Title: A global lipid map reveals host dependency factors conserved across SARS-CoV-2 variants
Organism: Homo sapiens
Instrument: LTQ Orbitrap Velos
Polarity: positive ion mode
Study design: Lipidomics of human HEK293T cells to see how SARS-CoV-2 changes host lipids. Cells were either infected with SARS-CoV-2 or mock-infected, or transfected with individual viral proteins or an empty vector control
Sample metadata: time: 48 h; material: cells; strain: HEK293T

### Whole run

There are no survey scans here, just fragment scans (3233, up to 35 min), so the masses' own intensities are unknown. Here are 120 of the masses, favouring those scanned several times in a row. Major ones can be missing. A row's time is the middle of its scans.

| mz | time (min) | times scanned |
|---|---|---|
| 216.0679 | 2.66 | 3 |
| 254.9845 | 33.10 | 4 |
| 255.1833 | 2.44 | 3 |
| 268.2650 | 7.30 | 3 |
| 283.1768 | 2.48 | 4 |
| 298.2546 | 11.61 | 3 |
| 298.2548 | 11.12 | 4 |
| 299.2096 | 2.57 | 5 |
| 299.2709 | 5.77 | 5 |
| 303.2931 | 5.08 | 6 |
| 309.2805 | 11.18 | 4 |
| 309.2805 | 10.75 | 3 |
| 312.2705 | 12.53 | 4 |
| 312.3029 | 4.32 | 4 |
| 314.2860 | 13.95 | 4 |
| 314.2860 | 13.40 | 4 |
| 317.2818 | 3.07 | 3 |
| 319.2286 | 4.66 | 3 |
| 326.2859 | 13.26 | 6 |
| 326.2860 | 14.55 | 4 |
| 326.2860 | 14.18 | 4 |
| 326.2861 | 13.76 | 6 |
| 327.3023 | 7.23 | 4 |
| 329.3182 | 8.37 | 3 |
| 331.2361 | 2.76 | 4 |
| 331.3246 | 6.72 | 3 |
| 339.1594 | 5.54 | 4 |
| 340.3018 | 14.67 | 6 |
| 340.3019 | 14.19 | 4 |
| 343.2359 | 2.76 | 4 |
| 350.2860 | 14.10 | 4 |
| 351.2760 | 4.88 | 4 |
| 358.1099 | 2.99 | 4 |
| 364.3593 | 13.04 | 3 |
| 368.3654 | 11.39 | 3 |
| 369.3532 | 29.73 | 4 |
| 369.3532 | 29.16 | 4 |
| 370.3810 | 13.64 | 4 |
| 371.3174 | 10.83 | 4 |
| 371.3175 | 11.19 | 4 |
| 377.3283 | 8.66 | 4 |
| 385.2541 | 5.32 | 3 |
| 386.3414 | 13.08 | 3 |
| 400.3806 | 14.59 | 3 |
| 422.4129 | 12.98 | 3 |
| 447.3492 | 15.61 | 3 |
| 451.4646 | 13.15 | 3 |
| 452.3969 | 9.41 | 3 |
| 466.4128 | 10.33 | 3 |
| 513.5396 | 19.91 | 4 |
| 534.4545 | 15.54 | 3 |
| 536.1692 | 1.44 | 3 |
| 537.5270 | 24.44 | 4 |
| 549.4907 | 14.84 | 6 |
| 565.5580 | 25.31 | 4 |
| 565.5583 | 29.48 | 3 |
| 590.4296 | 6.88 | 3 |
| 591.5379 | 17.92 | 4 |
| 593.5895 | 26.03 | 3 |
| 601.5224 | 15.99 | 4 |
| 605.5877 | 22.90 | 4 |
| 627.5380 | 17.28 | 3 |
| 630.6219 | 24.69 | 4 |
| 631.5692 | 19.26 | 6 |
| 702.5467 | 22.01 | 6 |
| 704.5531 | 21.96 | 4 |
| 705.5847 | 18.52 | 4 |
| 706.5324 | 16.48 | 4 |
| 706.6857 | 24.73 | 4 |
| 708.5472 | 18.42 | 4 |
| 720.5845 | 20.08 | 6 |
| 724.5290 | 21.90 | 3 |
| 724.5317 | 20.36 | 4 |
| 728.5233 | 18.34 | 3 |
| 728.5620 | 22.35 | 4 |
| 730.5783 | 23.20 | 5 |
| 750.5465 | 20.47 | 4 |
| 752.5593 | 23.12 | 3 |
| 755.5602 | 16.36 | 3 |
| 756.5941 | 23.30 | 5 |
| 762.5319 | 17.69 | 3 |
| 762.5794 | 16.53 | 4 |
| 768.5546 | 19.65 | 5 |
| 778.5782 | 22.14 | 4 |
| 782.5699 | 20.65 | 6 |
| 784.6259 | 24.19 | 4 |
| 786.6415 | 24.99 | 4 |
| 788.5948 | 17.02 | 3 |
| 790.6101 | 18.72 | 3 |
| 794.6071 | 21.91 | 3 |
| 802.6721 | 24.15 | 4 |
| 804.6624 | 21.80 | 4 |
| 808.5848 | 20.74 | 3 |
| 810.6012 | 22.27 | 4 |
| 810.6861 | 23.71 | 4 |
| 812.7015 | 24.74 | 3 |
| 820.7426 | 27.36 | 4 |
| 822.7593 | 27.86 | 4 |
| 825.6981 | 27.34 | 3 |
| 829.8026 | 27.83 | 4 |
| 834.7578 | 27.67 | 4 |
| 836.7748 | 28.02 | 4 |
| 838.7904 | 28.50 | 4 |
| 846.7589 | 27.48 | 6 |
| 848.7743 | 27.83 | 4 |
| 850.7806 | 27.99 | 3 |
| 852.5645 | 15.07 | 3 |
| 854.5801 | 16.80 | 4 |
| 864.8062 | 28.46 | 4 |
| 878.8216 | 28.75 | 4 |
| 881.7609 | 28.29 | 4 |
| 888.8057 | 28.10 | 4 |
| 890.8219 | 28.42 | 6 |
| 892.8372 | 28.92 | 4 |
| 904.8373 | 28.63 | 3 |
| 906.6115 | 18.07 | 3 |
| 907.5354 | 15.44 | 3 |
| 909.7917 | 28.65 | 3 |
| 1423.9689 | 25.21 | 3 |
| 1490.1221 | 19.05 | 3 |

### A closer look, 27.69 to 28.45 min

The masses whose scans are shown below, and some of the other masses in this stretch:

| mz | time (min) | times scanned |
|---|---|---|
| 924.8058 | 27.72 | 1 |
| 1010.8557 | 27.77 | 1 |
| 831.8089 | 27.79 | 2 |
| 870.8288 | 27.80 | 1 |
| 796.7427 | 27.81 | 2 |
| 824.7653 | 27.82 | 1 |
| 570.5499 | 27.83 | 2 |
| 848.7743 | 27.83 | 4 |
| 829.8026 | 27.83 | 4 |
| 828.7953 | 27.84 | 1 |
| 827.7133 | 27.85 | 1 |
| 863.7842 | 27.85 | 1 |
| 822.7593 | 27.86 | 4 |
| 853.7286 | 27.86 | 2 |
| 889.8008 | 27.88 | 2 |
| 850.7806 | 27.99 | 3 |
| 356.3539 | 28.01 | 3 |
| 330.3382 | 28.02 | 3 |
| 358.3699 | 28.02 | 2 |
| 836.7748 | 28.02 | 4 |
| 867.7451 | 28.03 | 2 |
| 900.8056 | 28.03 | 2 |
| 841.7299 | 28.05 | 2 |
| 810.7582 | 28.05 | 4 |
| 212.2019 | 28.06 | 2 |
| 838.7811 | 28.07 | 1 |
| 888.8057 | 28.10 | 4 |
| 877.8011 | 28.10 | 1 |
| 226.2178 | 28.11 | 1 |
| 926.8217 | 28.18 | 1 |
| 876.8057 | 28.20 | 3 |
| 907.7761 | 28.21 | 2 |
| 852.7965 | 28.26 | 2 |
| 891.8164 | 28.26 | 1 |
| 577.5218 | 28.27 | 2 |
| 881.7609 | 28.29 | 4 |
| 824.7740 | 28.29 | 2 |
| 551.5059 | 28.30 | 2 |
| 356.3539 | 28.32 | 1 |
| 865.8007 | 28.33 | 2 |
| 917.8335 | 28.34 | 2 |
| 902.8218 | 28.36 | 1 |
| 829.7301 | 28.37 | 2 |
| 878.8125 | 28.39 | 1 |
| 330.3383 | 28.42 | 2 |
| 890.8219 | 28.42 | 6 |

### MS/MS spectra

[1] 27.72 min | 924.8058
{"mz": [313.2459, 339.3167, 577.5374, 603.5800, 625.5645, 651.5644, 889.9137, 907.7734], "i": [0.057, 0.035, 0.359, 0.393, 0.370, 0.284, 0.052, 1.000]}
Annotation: Ion formula C59H106NO6+; adduct and structure open. A better scan would help confirm this.

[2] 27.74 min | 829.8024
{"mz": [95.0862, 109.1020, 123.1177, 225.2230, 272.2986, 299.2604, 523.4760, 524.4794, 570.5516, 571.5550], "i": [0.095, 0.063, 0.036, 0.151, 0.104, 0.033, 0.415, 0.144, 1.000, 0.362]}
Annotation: Fragments with one fitting formula: 109.1020 C8H13+, 95.0862 C7H11+. No confident formula. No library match.

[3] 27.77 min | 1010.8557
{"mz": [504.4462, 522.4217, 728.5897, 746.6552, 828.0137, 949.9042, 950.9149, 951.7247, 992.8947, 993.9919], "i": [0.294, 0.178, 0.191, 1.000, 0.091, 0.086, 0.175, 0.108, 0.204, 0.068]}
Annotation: Best ion formula, uncertain: C60H117NO8P+.

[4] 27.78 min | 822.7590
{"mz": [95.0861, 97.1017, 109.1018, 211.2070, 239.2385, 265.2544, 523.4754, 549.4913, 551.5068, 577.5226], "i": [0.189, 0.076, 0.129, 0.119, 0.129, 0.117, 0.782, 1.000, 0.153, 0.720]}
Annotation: Lipid: TG 48:1 (C51H96O6, [M+NH4]+).

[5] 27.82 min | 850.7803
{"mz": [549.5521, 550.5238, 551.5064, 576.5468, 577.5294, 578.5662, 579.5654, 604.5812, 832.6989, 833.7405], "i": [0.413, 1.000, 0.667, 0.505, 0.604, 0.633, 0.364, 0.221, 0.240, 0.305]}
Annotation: Ion formula C53H102NO6+; adduct and structure open. (p = 0.96) Likely class: Glycerolipids. What was isolated is the M+2 isotope of that ion.

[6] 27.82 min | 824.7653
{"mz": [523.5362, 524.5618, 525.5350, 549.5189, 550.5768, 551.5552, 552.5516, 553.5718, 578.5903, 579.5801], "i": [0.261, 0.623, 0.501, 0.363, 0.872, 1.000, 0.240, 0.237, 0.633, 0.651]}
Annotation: Best ion formula, uncertain: C51H100NO6+. What was isolated is the M+2 isotope of that ion.

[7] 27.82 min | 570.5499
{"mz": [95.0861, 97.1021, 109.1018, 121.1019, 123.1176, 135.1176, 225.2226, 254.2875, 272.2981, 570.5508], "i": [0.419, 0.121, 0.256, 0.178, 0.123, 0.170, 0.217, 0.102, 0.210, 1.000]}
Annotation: Fragments with one fitting formula: 135.1176 C10H15+, 123.1176 C9H15+, 121.1019 C9H13+, 109.1018 C8H13+, 95.0861 C7H11+. Candidate ion formulas, none certain: C35H72NO4+, score 0.24. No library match.

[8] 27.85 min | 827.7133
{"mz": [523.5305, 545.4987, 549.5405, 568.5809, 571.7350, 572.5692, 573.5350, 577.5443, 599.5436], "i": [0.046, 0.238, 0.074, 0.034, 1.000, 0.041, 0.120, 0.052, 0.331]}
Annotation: Appears at about the same time as scan 4, and the two masses fit one molecule, C51H96O6, as [M+NH4]+ there and [M+Na]+ here. That would make the ion C51H96NaO6+.

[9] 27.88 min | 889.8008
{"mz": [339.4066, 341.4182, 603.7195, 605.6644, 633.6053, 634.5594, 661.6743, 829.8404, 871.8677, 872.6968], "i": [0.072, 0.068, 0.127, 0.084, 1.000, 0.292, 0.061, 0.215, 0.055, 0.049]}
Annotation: Best ion formula, uncertain: C55H105N2O6+. This ion alone may not settle the call.

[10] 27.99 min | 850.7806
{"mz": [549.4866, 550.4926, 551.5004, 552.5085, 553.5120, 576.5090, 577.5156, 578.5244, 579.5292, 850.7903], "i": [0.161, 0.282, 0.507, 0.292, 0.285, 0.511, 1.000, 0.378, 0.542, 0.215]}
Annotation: Ion formula C53H102NO6+; adduct and structure open. What was isolated is the M+2 isotope of that ion.

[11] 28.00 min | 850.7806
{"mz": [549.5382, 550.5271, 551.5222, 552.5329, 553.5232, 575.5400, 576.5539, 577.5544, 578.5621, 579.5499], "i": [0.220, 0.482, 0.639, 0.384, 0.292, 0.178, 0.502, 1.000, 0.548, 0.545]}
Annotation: Best ion formula, uncertain: C53H102NO6+. What was isolated is the M+2 isotope of that ion.

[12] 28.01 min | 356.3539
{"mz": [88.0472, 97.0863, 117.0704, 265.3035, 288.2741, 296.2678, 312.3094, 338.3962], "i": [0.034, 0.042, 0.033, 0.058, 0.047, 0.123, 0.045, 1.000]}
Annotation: Ion formula C22H46NO2+; adduct and structure open. Much of the strong signal is not assigned to this ion.

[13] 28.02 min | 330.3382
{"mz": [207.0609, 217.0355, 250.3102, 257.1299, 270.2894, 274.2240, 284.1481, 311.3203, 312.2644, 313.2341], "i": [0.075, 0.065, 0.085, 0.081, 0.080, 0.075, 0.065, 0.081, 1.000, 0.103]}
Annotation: Best ion formula, uncertain: C20H44NO2+. Much of the strong signal is not assigned to this ion.

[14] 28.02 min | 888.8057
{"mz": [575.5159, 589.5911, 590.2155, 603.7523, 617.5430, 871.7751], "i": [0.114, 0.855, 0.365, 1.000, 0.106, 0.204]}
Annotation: Best ion formula, uncertain: C56H106NO6+.

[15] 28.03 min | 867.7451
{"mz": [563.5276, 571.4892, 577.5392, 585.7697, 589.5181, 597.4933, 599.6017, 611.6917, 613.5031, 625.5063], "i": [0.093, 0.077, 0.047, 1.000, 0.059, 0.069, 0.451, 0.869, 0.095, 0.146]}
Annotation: Ion formula C54H100NaO6+; adduct and structure open. A better scan would help confirm this.

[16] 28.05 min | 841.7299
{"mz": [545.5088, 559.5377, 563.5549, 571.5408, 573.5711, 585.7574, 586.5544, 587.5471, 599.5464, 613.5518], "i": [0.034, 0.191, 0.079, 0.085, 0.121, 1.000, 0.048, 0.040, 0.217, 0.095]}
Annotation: Ion formula C52H98NaO6+; adduct and structure open. A better scan would help confirm this. Much of the strong signal is not assigned to this ion.

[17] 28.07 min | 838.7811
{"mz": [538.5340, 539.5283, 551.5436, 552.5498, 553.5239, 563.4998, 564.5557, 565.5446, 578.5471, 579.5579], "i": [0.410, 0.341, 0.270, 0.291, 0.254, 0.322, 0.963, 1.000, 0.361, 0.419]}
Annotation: Best ion formula, uncertain: C52H102NO6+. What was isolated is the M+2 isotope of that ion. (p = 0.50)

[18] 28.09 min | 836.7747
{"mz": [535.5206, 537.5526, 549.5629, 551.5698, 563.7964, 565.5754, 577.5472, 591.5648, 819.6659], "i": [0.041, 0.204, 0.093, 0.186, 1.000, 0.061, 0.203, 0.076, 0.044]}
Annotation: Best ion formula, uncertain: C52H102NO6+. Much of the strong signal is not assigned to this ion.

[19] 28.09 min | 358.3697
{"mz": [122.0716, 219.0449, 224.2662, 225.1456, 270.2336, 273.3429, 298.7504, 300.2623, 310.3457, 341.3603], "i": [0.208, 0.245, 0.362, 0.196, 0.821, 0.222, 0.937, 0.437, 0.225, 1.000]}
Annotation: Best ion formula, uncertain: C22H48NO2+.

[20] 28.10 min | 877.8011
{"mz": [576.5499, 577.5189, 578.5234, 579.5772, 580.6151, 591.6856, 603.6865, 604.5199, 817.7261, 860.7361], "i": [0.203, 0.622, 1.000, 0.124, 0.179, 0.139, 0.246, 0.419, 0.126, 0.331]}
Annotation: Best ion formula, uncertain: C54H105N2O6+. A better scan would help confirm this.

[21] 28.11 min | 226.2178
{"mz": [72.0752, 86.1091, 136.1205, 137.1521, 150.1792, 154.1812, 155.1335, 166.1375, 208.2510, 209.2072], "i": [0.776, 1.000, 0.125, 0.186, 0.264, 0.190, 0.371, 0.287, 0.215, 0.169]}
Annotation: Best ion formula, uncertain: C14H28NO+. Much of the strong signal is not assigned to this ion.

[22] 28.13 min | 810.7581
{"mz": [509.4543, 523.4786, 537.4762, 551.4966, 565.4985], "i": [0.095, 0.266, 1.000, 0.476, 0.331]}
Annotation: Ion formula C50H100NO6+; adduct and structure open.

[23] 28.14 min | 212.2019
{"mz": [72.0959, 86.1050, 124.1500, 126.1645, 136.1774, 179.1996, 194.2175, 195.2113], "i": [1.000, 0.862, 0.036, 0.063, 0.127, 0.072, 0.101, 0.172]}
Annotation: Best ion formula, uncertain: C13H26NO+. A better scan would help confirm this. Much of the strong signal is not assigned to this ion.

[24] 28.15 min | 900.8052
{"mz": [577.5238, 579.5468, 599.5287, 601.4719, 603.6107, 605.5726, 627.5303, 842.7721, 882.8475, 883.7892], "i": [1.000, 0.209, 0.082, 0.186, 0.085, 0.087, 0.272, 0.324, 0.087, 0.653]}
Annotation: Best ion formula, uncertain: C57H106NO6+.

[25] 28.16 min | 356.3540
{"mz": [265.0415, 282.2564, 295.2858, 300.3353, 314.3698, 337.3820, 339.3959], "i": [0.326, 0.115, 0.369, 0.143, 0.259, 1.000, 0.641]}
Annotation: Ion formula C22H46NO2+; adduct and structure open. Much of the strong signal is not assigned to this ion.

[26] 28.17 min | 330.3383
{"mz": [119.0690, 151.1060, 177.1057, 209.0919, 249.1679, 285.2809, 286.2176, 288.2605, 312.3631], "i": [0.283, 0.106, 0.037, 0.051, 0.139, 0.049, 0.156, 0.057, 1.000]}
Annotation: Best ion formula, uncertain: C20H44NO2+. Much of the strong signal is not assigned to this ion.

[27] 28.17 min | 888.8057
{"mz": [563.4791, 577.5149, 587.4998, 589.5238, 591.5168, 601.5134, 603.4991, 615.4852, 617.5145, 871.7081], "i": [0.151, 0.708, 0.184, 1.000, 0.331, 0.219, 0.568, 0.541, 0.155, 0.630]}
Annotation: Best ion formula, uncertain: C56H106NO6+.

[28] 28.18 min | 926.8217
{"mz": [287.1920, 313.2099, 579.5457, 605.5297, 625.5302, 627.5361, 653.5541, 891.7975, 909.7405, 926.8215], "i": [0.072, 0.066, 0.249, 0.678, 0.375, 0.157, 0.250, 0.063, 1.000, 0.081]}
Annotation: Ion formula C59H108NO6+; adduct and structure open. Much of the strong signal is not assigned to this ion.

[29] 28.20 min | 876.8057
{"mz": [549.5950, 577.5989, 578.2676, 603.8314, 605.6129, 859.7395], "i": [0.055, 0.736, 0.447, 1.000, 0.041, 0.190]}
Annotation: Best ion formula, uncertain: C55H106NO6+. Much of the strong signal is not assigned to this ion.

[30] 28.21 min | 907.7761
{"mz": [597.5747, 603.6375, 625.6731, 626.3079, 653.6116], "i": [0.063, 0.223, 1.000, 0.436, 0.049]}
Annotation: Ion formula C57H104NaO6+; adduct and structure open. A better scan would help confirm this.

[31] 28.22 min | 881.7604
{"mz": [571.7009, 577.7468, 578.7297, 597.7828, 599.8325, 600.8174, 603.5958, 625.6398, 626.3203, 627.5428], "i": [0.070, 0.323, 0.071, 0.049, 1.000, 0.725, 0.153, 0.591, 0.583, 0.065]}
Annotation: Ion formula C55H102NaO6+; adduct and structure open. A better scan would help confirm this. Much of the strong signal is not assigned to this ion.

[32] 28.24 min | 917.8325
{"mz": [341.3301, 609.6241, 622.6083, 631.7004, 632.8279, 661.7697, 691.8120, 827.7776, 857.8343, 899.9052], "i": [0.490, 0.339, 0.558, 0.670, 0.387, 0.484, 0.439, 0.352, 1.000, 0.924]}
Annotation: Best ion formula, uncertain: C57H109N2O6+. This ion alone may not settle the call.

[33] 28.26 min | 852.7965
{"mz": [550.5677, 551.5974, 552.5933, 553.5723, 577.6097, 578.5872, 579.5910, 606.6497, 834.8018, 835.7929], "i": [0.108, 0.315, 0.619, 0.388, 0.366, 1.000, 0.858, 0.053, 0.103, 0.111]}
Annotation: Best ion formula, uncertain: C53H104NO6+. What was isolated is the M+2 isotope of that ion.

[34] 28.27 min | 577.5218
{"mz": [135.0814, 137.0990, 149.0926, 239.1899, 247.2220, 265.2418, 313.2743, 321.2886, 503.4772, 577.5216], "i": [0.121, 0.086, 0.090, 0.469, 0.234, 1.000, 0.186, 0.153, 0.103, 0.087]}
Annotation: Ion formula C37H69O4+; adduct and structure open. A better scan would help confirm this. Much of the strong signal is not assigned to this ion.

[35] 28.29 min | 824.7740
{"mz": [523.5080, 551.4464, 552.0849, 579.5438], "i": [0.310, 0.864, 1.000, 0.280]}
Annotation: Ion formula C51H102NO6+; adduct and structure open. A better scan would help confirm this. Much of the strong signal is not assigned to this ion.

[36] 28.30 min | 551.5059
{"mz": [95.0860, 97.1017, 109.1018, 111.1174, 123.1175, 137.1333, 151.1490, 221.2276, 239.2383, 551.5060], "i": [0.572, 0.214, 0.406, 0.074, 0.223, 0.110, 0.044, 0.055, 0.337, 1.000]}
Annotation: Ion formula C35H67O4+; adduct and structure open. (p = 1.00) Likely class: Glycerolipids.

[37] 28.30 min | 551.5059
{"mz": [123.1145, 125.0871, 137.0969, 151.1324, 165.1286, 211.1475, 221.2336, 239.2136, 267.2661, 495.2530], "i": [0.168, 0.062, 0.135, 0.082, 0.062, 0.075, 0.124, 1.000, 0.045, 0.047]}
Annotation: Ion formula C35H67O4+; adduct and structure open. A better scan would help confirm this. Much of the strong signal is not assigned to this ion.

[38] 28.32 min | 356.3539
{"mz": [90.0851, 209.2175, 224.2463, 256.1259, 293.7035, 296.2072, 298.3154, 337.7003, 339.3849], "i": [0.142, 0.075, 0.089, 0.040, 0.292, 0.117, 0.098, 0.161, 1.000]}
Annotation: Best ion formula, uncertain: C22H46NO2+.

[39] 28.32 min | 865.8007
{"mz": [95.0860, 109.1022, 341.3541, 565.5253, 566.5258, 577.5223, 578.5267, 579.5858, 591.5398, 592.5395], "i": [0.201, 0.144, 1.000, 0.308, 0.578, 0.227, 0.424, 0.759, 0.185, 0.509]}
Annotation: Best ion formula, uncertain: C53H105N2O6+. A better scan would help confirm this. (p = 0.77)

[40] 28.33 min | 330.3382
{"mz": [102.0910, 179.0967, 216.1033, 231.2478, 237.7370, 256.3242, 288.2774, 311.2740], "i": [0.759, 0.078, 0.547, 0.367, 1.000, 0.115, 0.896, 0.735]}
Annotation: Best ion formula, uncertain: C20H44NO2+. Much of the strong signal is not assigned to this ion.

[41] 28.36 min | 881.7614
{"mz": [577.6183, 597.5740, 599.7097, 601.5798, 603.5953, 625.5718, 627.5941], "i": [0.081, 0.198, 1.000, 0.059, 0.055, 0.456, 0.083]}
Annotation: Ion formula C55H102NaO6+; adduct and structure open. A better scan would help confirm this.

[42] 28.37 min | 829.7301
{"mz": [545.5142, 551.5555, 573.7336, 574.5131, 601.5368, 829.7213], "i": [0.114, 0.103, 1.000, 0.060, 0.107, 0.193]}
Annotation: Ion formula C51H98NaO6+; adduct and structure open. A better scan would help confirm this. Much of the strong signal is not assigned to this ion.

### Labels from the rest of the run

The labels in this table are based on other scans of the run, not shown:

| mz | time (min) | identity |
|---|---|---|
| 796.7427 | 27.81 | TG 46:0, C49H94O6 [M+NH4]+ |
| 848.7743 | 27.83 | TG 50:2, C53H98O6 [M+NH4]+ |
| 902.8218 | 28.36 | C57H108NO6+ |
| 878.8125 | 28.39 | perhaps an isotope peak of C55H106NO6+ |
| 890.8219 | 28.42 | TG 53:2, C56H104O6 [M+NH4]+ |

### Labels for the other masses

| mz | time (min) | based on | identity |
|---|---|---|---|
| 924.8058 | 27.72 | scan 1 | probably C59H106NO6+ |
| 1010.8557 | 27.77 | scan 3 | tentatively C60H117NO8P+ |
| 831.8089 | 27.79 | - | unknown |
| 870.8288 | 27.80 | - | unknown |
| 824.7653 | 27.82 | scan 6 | perhaps an isotope peak of C51H100NO6+ |
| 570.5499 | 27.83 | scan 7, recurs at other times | unknown (perhaps background, or a peak's tail) |
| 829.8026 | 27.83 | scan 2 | unknown |
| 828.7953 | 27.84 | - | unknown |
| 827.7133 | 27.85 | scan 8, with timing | probably [M+Na]+ of the molecule that gives 822.7593 (TG 48:1) |
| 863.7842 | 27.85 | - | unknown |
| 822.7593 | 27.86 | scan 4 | TG 48:1, C51H96O6 [M+NH4]+ |
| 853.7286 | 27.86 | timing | probably [M+Na]+ of the molecule that gives 848.7743 (TG 50:2) |
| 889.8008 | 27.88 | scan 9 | tentatively C55H105N2O6+ |
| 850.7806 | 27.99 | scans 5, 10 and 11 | perhaps an isotope peak of C53H102NO6+ |
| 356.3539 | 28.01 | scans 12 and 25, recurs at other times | probably C22H46NO2+ (the spectrum may be mixed) (perhaps background, or a peak's tail) |
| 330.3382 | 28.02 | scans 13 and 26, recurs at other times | tentatively C20H44NO2+ (the spectrum may be mixed) (perhaps background, or a peak's tail) |
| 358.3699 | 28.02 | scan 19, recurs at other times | tentatively C22H48NO2+ (perhaps background, or a peak's tail) |
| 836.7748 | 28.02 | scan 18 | tentatively C52H102NO6+ (the spectrum may be mixed) |
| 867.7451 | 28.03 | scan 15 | probably C54H100NaO6+ |
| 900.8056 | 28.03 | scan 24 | tentatively C57H106NO6+ |
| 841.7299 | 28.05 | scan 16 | probably C52H98NaO6+ (the spectrum may be mixed) |
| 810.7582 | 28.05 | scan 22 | probably C50H100NO6+ |
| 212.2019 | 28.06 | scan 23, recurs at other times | tentatively C13H26NO+ (the spectrum may be mixed) (perhaps background, or a peak's tail) |
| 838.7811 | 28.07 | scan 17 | perhaps an isotope peak of C52H102NO6+ |
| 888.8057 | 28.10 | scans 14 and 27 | tentatively C56H106NO6+ |
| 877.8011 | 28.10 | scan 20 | tentatively C54H105N2O6+ |
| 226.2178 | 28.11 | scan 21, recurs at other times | tentatively C14H28NO+ (the spectrum may be mixed) (perhaps background, or a peak's tail) |
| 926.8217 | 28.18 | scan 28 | probably C59H108NO6+ (the spectrum may be mixed) |
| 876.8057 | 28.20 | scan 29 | tentatively C55H106NO6+ (the spectrum may be mixed) |
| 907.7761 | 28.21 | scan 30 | probably C57H104NaO6+ |
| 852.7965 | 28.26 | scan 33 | perhaps an isotope peak of C53H104NO6+ |
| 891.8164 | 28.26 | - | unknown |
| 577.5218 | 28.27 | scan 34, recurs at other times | probably C37H69O4+ (the spectrum may be mixed) (perhaps background, or a peak's tail) |
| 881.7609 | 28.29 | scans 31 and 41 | probably C55H102NaO6+ (the spectrum may be mixed) |
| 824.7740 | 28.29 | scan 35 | probably C51H102NO6+ (the spectrum may be mixed) |
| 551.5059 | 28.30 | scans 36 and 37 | C35H67O4+ |
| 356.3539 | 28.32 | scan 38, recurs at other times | tentatively C22H46NO2+ (perhaps background, or a peak's tail) |
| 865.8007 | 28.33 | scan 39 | tentatively C53H105N2O6+ |
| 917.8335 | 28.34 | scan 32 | tentatively C57H109N2O6+ |
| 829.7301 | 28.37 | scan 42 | probably C51H98NaO6+ (the spectrum may be mixed) |
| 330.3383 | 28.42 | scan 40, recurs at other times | tentatively C20H44NO2+ (the spectrum may be mixed) (perhaps background, or a peak's tail) |

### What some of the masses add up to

- At 27.83 min, 2 masses probably come from one molecule, TG 50:2 (C53H98O6): 848.7743 [M+NH4]+ and 853.7286 [M+Na]+.
- At 27.86 min, 2 masses probably come from one molecule, TG 48:1 (C51H96O6): 822.7593 [M+NH4]+ and 827.7133 [M+Na]+.